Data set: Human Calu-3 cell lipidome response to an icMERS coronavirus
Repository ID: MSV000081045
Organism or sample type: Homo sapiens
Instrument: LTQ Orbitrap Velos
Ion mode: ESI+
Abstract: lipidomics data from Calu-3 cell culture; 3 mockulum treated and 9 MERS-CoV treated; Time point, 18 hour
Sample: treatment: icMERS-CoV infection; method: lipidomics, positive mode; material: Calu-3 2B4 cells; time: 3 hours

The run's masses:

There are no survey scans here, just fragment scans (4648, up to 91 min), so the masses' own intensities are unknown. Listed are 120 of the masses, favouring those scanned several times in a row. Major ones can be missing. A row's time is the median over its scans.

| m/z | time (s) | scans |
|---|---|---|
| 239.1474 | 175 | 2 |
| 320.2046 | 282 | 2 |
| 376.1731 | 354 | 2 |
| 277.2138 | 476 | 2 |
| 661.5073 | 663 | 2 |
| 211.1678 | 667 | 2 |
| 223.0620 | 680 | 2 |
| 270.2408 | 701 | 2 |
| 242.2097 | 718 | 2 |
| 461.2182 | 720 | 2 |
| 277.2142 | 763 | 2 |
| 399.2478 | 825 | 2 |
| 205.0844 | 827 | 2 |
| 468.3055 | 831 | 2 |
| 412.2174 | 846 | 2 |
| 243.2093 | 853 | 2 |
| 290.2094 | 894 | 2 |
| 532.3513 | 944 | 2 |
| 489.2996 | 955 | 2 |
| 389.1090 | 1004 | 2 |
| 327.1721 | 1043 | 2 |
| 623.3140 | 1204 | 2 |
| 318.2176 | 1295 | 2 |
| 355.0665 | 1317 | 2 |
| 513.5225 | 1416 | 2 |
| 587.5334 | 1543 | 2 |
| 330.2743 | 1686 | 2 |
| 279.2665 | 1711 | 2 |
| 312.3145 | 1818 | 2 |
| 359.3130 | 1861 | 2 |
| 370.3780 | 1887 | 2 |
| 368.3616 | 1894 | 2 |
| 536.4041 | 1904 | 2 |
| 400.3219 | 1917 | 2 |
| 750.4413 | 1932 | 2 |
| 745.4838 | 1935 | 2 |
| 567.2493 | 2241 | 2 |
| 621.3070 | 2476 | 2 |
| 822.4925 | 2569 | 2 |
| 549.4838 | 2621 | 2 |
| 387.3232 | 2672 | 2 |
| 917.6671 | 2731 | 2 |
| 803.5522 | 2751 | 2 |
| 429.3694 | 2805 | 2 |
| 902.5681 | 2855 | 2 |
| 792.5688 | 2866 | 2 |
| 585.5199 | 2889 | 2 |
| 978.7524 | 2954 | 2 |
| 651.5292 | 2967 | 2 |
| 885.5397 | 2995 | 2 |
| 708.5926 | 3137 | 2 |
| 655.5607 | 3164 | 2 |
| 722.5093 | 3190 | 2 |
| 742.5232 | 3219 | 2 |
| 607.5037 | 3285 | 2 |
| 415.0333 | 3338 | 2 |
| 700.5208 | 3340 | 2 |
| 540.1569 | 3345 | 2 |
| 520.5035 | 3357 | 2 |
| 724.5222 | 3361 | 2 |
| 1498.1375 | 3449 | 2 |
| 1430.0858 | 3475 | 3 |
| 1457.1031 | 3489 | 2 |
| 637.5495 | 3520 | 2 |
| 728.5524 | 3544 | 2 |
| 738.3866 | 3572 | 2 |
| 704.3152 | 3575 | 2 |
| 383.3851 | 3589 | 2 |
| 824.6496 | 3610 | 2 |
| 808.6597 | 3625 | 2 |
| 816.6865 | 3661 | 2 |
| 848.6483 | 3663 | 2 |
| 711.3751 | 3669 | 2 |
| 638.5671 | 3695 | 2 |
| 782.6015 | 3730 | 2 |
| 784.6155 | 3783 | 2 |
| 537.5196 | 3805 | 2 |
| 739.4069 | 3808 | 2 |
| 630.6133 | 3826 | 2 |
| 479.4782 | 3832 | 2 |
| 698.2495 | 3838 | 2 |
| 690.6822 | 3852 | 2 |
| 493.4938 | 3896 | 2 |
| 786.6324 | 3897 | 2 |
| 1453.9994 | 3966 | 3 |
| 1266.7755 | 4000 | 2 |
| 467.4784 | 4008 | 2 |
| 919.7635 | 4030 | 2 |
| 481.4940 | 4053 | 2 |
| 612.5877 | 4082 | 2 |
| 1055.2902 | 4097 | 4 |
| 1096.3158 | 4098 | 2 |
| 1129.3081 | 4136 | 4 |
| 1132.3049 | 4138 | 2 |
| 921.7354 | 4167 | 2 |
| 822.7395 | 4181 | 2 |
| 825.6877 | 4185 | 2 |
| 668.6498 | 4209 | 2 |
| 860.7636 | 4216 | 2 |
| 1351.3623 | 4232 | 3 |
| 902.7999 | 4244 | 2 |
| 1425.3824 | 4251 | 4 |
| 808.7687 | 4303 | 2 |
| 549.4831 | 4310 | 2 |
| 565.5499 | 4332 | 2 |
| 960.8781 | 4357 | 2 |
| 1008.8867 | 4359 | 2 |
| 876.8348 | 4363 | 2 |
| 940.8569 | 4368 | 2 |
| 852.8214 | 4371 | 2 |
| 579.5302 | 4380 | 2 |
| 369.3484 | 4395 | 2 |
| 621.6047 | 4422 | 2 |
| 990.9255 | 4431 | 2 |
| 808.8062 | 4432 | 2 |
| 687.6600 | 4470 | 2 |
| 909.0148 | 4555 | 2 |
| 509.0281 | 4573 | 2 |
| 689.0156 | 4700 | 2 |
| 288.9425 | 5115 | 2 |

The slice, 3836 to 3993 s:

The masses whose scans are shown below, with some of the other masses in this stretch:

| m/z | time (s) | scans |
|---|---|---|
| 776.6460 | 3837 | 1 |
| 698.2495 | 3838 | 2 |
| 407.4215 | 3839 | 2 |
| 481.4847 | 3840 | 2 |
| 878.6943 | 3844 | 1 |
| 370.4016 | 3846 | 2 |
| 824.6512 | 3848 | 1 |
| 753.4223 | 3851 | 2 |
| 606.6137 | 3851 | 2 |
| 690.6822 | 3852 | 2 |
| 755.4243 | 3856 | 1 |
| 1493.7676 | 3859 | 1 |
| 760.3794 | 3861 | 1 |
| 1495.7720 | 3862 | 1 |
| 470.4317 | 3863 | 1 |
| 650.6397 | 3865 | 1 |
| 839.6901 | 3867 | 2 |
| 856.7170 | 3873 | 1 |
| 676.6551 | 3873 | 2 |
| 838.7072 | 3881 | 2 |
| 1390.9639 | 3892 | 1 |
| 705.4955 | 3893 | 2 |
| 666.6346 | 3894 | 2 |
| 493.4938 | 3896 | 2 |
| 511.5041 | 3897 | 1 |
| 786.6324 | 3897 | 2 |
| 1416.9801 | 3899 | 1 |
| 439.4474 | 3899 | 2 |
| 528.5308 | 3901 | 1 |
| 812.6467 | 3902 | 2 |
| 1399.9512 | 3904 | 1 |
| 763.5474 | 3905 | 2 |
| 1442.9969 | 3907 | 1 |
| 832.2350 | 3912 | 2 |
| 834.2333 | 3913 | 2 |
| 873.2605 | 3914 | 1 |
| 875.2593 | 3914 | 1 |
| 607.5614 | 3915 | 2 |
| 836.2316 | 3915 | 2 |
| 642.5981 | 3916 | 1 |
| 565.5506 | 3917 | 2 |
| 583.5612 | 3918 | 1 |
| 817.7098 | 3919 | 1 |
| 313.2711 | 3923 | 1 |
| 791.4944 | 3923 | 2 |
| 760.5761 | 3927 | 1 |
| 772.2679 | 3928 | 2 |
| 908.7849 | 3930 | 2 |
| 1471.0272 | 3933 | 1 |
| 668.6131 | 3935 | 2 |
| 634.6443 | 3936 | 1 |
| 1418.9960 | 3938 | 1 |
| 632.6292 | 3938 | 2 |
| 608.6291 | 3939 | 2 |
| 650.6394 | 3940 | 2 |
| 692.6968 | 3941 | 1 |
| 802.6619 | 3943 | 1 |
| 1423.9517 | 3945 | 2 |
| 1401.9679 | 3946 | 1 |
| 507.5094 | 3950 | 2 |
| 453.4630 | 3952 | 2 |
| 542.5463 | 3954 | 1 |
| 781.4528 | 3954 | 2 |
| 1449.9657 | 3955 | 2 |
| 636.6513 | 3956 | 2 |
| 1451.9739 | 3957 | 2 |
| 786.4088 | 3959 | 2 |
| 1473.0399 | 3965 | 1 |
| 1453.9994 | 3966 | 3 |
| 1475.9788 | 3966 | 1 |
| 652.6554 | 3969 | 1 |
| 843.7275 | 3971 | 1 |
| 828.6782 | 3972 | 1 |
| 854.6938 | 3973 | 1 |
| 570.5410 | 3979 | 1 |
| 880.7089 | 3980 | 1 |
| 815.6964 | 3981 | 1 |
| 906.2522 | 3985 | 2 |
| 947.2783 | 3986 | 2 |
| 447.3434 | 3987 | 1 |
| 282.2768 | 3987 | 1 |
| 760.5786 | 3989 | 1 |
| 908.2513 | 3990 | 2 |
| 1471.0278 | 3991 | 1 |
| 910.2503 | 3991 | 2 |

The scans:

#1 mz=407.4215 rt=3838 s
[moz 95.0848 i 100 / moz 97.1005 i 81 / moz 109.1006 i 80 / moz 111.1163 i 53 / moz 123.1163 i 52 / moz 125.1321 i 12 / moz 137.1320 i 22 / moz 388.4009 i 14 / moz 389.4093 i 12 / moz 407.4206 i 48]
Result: Likely formula C28H54O ([M+H]+, ion C28H55O+). Estimated probability 0.86.
Assigned peaks:
407.4206 precursor
137.1320 C10H17+
125.1321 C9H17+
123.1163 C9H15+
111.1163 C8H15+
109.1006 C8H13+
97.1005 C7H13+
95.0848 C7H11+

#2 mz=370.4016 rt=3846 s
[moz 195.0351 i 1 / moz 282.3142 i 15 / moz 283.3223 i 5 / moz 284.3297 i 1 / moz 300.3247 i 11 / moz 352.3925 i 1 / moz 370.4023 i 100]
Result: Composition C24H52NO+; not identified further. Estimated probability 0.99. Class: Organonitrogen compounds.
Assigned peaks:
370.4023 precursor
352.3925 C24H50N+
300.3247 C19H42NO+
284.3297 C19H42N+
282.3142 C19H40N+

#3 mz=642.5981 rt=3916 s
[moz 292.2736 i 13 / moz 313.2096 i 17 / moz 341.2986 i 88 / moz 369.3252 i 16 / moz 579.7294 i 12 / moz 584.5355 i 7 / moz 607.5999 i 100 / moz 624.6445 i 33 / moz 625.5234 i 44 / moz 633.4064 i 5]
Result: Tentative composition C39H80NO5+.

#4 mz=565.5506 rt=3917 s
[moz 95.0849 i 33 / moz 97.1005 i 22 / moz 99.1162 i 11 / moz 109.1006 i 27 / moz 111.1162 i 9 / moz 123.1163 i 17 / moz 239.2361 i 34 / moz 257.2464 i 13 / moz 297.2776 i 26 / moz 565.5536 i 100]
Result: Tentative composition C37H73O3+. Another ion of the same compound would help confirm this. Estimated probability 0.53.
Assigned peaks:
565.5536 precursor
297.2776 C19H37O2+
257.2464 C16H33O2+
239.2361 C16H31O+
123.1163 C9H15+
111.1162 C8H15+
109.1006 C8H13+
99.1162 C7H15+
97.1005 C7H13+
95.0849 C7H11+

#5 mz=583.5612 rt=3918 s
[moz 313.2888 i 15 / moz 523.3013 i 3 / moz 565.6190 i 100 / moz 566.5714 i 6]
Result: Tentative composition C37H75O4+. A better scan would help confirm this. Much of the strong signal is not assigned to this ion.

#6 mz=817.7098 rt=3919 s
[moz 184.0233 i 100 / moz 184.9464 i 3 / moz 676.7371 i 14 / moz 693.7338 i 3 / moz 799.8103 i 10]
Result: Tentative composition C47H98N2O6P+. A better scan would help confirm this.

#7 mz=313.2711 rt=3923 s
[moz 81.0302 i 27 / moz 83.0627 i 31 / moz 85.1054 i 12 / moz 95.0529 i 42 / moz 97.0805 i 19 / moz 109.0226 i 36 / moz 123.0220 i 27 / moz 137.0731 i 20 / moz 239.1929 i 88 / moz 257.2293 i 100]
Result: Tentative composition C19H37O3+. A better scan would help confirm this. Much of the strong signal is not assigned to this ion.

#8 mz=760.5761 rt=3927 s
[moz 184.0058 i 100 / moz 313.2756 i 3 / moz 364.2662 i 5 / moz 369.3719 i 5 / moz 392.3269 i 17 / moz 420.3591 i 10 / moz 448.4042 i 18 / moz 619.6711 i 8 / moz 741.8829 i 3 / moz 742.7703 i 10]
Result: A weak lead: PC 34:1, C42H82NO8P, [M+H]+. A better scan would help confirm this. Estimated probability 0.56.
Assigned peaks:
420.3591 C23H51NO3P+
392.3269 C21H47NO3P+
369.3719 C24H49O2+

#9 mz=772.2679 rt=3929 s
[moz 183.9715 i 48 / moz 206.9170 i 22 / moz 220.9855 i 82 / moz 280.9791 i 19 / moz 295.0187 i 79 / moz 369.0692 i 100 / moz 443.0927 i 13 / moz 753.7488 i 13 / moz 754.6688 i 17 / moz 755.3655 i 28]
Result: Likely siloxane background ion. A better scan would help confirm this. Estimated probability 0.93.

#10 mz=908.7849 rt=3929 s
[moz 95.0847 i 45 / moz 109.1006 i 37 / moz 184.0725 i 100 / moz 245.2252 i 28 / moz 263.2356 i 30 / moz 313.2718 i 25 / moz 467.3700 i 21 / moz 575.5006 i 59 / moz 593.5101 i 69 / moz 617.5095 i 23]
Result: Small ions: 109.1006 C8H13+, 95.0847 C7H11+.

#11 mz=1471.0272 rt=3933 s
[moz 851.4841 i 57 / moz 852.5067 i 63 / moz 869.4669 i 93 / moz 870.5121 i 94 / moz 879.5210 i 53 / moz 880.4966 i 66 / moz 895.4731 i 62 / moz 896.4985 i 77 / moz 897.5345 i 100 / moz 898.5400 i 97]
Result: Tentative composition C81H150NO17P2+. Much of the strong signal is not assigned to this ion.

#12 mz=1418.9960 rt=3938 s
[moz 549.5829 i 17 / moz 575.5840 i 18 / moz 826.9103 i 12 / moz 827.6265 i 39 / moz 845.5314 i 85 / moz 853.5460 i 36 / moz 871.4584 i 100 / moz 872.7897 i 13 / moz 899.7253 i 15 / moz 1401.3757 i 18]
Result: Tentative composition C77H146NO17P2+. Much of the strong signal is not assigned to this ion.

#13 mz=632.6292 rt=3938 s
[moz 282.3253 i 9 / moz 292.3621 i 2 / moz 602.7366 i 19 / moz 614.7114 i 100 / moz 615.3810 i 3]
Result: Likely inorganic or metal-containing ion. Estimated probability 0.80.

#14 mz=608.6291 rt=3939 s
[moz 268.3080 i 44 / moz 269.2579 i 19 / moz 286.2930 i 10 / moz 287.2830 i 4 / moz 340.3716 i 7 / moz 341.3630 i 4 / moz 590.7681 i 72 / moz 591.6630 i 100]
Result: Likely inorganic or metal-containing ion. Estimated probability 0.80.

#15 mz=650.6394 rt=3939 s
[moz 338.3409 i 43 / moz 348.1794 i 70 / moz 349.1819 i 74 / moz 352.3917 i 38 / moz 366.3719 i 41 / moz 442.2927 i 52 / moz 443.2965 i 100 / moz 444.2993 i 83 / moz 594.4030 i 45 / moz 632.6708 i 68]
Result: Tentative composition C42H84NO3+.

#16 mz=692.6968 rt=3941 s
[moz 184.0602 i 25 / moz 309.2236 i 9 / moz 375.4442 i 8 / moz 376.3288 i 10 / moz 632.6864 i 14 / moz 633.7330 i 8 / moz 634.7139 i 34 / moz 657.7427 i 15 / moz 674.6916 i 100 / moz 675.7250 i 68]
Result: Likely inorganic or metal-containing ion. Estimated probability 0.65.

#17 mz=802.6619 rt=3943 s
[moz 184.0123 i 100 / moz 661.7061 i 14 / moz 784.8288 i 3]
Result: Tentative composition C46H93NO7P+. A better scan would help confirm this. Estimated probability 0.77.

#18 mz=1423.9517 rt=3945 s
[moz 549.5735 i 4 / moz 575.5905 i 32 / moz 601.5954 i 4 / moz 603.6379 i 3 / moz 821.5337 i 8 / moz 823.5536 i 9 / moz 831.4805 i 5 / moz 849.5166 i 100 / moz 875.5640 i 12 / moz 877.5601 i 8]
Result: Tentative composition C77H142NaO17P2+. A better scan would help confirm this. Much of the strong signal is not assigned to this ion.

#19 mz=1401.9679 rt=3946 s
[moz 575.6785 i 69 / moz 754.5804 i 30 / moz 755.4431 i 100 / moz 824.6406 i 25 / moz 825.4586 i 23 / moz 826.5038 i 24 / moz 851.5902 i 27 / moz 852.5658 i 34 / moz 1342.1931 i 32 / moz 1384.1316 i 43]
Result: Tentative composition C77H143O17P2+. Another ion of the same compound would help confirm this. Much of the strong signal is not assigned to this ion.

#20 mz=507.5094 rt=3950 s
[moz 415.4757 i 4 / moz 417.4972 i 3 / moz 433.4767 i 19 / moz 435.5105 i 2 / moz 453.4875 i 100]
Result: Tentative composition C34H67O2+. A better scan would help confirm this. Much of the strong signal is not assigned to this ion.

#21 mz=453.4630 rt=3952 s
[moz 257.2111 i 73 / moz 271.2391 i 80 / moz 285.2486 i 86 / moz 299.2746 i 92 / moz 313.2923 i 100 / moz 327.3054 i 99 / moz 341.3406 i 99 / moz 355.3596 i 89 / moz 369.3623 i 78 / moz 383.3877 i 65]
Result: Tentative composition C30H61O2+. Much of the strong signal is not assigned to this ion.

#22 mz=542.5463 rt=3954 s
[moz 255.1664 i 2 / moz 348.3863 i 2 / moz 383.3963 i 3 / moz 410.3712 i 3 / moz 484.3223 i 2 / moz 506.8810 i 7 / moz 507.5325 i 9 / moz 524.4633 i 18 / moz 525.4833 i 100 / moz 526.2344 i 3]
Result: Tentative composition C34H72NO3+. A better scan would help confirm this. Much of the strong signal is not assigned to this ion.

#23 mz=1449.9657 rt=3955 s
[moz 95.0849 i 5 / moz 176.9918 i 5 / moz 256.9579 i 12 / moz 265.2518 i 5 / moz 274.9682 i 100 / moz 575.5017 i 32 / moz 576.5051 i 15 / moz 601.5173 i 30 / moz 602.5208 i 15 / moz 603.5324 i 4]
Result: Tentative composition C79H144NaO17P2+. Estimated probability 0.64.
Assigned peaks:
274.9682 C3H10NaO9P2+
265.2518 C18H33O+
256.9579 C3H8NaO8P2+
176.9918 C3H7NaO5P+
95.0849 C7H11+

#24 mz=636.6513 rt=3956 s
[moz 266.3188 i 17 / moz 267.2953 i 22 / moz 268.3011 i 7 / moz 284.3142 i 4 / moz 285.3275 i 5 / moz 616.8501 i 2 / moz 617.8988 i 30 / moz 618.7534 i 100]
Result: Likely inorganic or metal-containing ion. A better scan would help confirm this. Estimated probability 0.78.

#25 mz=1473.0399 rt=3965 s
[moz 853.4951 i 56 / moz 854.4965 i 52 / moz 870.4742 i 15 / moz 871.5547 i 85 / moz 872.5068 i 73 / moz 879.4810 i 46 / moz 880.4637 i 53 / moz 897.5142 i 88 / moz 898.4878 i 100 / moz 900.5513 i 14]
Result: Tentative composition C81H152NO17P2+. A better scan would help confirm this. Much of the strong signal is not assigned to this ion.

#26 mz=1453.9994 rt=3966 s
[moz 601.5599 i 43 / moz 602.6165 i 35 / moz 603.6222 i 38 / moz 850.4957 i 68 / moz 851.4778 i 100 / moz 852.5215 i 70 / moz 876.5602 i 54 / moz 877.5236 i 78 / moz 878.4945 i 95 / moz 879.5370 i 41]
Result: Tentative composition C81H147O17P2+. Another ion of the same compound would help confirm this. Much of the strong signal is not assigned to this ion.

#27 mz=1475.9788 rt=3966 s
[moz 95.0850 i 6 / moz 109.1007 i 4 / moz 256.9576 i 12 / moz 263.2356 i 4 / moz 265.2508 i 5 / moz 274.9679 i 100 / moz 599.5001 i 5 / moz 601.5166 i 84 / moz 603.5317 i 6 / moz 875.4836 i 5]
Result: Tentative composition C81H146NaO17P2+. Estimated probability 0.71. Class: Glycerophospholipids.
Assigned peaks:
274.9679 C3H10NaO9P2+
265.2508 C18H33O+
256.9576 C3H8NaO8P2+
95.0850 C7H11+

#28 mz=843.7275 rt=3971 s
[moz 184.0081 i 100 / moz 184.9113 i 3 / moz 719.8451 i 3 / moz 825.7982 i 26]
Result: Tentative composition C49H100N2O6P+. A better scan would help confirm this.

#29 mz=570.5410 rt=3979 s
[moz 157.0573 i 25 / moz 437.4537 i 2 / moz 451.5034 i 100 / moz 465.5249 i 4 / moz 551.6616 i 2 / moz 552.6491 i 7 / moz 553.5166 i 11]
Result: Composition C35H72NO4+; not identified further. A better scan would help confirm this. Much of the strong signal is not assigned to this ion.

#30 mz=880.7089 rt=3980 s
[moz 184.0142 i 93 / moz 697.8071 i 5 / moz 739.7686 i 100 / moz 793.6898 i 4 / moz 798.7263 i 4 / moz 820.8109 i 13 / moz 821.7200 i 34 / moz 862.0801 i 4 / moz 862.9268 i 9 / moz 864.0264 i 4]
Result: Tentative composition C52H99NO7P+.

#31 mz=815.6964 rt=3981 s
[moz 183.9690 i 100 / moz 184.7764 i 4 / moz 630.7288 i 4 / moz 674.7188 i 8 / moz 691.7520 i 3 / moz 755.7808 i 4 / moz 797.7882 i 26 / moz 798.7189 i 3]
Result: Tentative composition C47H96N2O6P+. A better scan would help confirm this. Much of the strong signal is not assigned to this ion.

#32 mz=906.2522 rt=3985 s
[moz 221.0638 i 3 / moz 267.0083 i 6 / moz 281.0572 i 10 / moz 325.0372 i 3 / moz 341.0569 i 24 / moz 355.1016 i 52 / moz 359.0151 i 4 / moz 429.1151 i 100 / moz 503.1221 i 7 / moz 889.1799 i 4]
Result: Likely siloxane background ion. A better scan would help confirm this. Estimated probability 0.93.

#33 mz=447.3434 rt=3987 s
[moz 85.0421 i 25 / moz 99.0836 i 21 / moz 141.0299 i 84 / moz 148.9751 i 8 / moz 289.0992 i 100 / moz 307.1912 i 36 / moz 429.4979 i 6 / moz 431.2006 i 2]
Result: Tentative composition C28H47O4+. A better scan would help confirm this. Much of the strong signal is not assigned to this ion.

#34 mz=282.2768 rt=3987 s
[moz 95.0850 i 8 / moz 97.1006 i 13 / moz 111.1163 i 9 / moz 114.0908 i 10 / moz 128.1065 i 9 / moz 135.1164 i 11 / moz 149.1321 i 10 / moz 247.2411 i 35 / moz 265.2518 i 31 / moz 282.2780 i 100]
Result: A weak lead: FA 18:1 amide, C18H35NO, [M+H]+. Estimated probability 0.61.
Assigned peaks:
282.2780 precursor
265.2518 C18H33O+
247.2411 C18H31+
149.1321 C11H17+
135.1164 C10H15+
128.1065 C7H14NO+
114.0908 C6H12NO+
111.1163 C8H15+
97.1006 C7H13+
95.0850 C7H11+

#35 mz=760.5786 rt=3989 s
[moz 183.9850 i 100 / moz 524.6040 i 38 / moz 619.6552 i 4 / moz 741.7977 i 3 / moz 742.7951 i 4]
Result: Composition C42H83NO8P+; not identified further. A better scan would help confirm this. Much of the strong signal is not assigned to this ion.

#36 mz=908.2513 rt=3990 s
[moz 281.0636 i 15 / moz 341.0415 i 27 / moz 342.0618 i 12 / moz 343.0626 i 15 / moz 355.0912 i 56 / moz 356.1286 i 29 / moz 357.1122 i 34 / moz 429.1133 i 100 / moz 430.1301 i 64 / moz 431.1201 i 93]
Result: Likely siloxane background ion. A better scan would help confirm this. Estimated probability 0.93.

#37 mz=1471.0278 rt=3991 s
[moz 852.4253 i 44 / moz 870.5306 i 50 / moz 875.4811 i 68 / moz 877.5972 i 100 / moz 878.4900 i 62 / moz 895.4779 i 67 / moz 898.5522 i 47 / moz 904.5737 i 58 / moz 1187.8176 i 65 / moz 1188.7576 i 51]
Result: Tentative composition C81H150NO17P2+. Much of the strong signal is not assigned to this ion.

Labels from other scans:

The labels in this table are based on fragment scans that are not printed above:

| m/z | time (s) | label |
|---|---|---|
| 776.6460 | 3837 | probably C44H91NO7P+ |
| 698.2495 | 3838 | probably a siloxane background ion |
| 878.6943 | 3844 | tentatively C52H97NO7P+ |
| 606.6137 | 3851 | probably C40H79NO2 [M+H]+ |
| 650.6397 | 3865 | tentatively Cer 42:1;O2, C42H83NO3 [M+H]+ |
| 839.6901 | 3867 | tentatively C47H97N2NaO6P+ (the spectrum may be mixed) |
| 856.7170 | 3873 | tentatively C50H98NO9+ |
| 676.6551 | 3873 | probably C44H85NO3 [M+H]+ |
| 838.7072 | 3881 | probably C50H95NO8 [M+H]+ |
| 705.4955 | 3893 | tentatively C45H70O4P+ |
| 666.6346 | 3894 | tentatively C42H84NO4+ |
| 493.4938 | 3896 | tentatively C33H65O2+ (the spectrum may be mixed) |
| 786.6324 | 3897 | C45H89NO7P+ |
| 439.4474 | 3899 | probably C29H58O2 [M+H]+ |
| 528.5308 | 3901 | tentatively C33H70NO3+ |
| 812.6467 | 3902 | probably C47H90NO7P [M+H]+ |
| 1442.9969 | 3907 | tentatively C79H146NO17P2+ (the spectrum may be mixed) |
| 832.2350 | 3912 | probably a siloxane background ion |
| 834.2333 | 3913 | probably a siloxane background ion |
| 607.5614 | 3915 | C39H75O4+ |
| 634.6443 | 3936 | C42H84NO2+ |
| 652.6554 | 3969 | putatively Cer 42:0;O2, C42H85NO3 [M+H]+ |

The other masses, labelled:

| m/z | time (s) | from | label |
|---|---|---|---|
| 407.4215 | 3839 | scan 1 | probably C28H54O [M+H]+ |
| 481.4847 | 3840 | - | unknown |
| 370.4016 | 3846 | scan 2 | C24H52NO+ |
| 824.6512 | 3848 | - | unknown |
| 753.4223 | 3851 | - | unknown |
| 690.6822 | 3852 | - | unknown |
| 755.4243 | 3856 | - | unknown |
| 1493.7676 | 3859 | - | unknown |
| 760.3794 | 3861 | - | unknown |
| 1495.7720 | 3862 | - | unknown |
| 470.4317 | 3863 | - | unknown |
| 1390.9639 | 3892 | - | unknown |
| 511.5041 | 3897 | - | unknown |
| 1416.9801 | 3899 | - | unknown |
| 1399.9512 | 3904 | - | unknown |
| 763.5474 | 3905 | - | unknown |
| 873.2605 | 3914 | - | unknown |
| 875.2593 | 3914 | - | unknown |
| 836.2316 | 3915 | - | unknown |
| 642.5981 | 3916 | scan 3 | tentatively C39H80NO5+ |
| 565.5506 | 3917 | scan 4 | tentatively C37H73O3+ |
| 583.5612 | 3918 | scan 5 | tentatively C37H75O4+ (the spectrum may be mixed) |
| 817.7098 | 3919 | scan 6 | tentatively C47H98N2O6P+ |
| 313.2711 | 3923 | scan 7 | tentatively C19H37O3+ (the spectrum may be mixed) |
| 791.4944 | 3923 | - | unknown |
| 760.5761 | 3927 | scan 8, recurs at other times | tentatively PC 34:1, C42H82NO8P [M+H]+ (perhaps background, or a peak's tail) |
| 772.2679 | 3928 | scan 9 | probably a siloxane background ion |
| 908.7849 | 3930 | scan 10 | unknown |
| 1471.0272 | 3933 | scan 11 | tentatively C81H150NO17P2+ (the spectrum may be mixed) |
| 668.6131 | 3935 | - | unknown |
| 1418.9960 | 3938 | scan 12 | tentatively C77H146NO17P2+ (the spectrum may be mixed) |
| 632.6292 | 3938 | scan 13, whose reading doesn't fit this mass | unknown |
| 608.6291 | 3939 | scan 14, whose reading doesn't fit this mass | unknown |
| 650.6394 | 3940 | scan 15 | tentatively C42H84NO3+ |
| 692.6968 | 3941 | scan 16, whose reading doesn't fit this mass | unknown |
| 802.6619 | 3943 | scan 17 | tentatively C46H93NO7P+ |
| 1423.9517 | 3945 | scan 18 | tentatively C77H142NaO17P2+ (the spectrum may be mixed) |
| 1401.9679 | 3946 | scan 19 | tentatively C77H143O17P2+ (the spectrum may be mixed) |
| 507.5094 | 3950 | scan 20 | tentatively C34H67O2+ (the spectrum may be mixed) |
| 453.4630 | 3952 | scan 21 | tentatively C30H61O2+ (the spectrum may be mixed) |
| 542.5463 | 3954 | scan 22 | tentatively C34H72NO3+ (the spectrum may be mixed) |
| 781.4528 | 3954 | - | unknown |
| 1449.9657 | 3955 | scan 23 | tentatively C79H144NaO17P2+ |
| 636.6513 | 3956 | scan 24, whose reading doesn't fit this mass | unknown |
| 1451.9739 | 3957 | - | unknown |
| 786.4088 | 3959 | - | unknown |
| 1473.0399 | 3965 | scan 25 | tentatively C81H152NO17P2+ (the spectrum may be mixed) |
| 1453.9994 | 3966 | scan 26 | tentatively C81H147O17P2+ (the spectrum may be mixed) |
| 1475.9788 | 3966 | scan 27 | tentatively C81H146NaO17P2+ |
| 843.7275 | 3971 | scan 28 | tentatively C49H100N2O6P+ |
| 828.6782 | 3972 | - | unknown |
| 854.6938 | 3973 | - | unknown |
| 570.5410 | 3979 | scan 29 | probably C35H72NO4+ (the spectrum may be mixed) |
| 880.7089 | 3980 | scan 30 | tentatively C52H99NO7P+ |
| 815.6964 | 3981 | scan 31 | tentatively C47H96N2O6P+ (the spectrum may be mixed) |
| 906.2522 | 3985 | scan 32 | probably a siloxane background ion |
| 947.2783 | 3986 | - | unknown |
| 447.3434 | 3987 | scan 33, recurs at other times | tentatively C28H47O4+ (the spectrum may be mixed) (perhaps background, or a peak's tail) |
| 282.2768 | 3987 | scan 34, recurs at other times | tentatively FA 18:1 amide, C18H35NO [M+H]+, usually a lab contaminant (perhaps background, or a peak's tail) |
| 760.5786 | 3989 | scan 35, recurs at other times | probably C42H83NO8P+ (the spectrum may be mixed) (perhaps background, or a peak's tail) |
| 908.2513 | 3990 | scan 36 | probably a siloxane background ion |
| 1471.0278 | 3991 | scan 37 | tentatively C81H150NO17P2+ (the spectrum may be mixed) |
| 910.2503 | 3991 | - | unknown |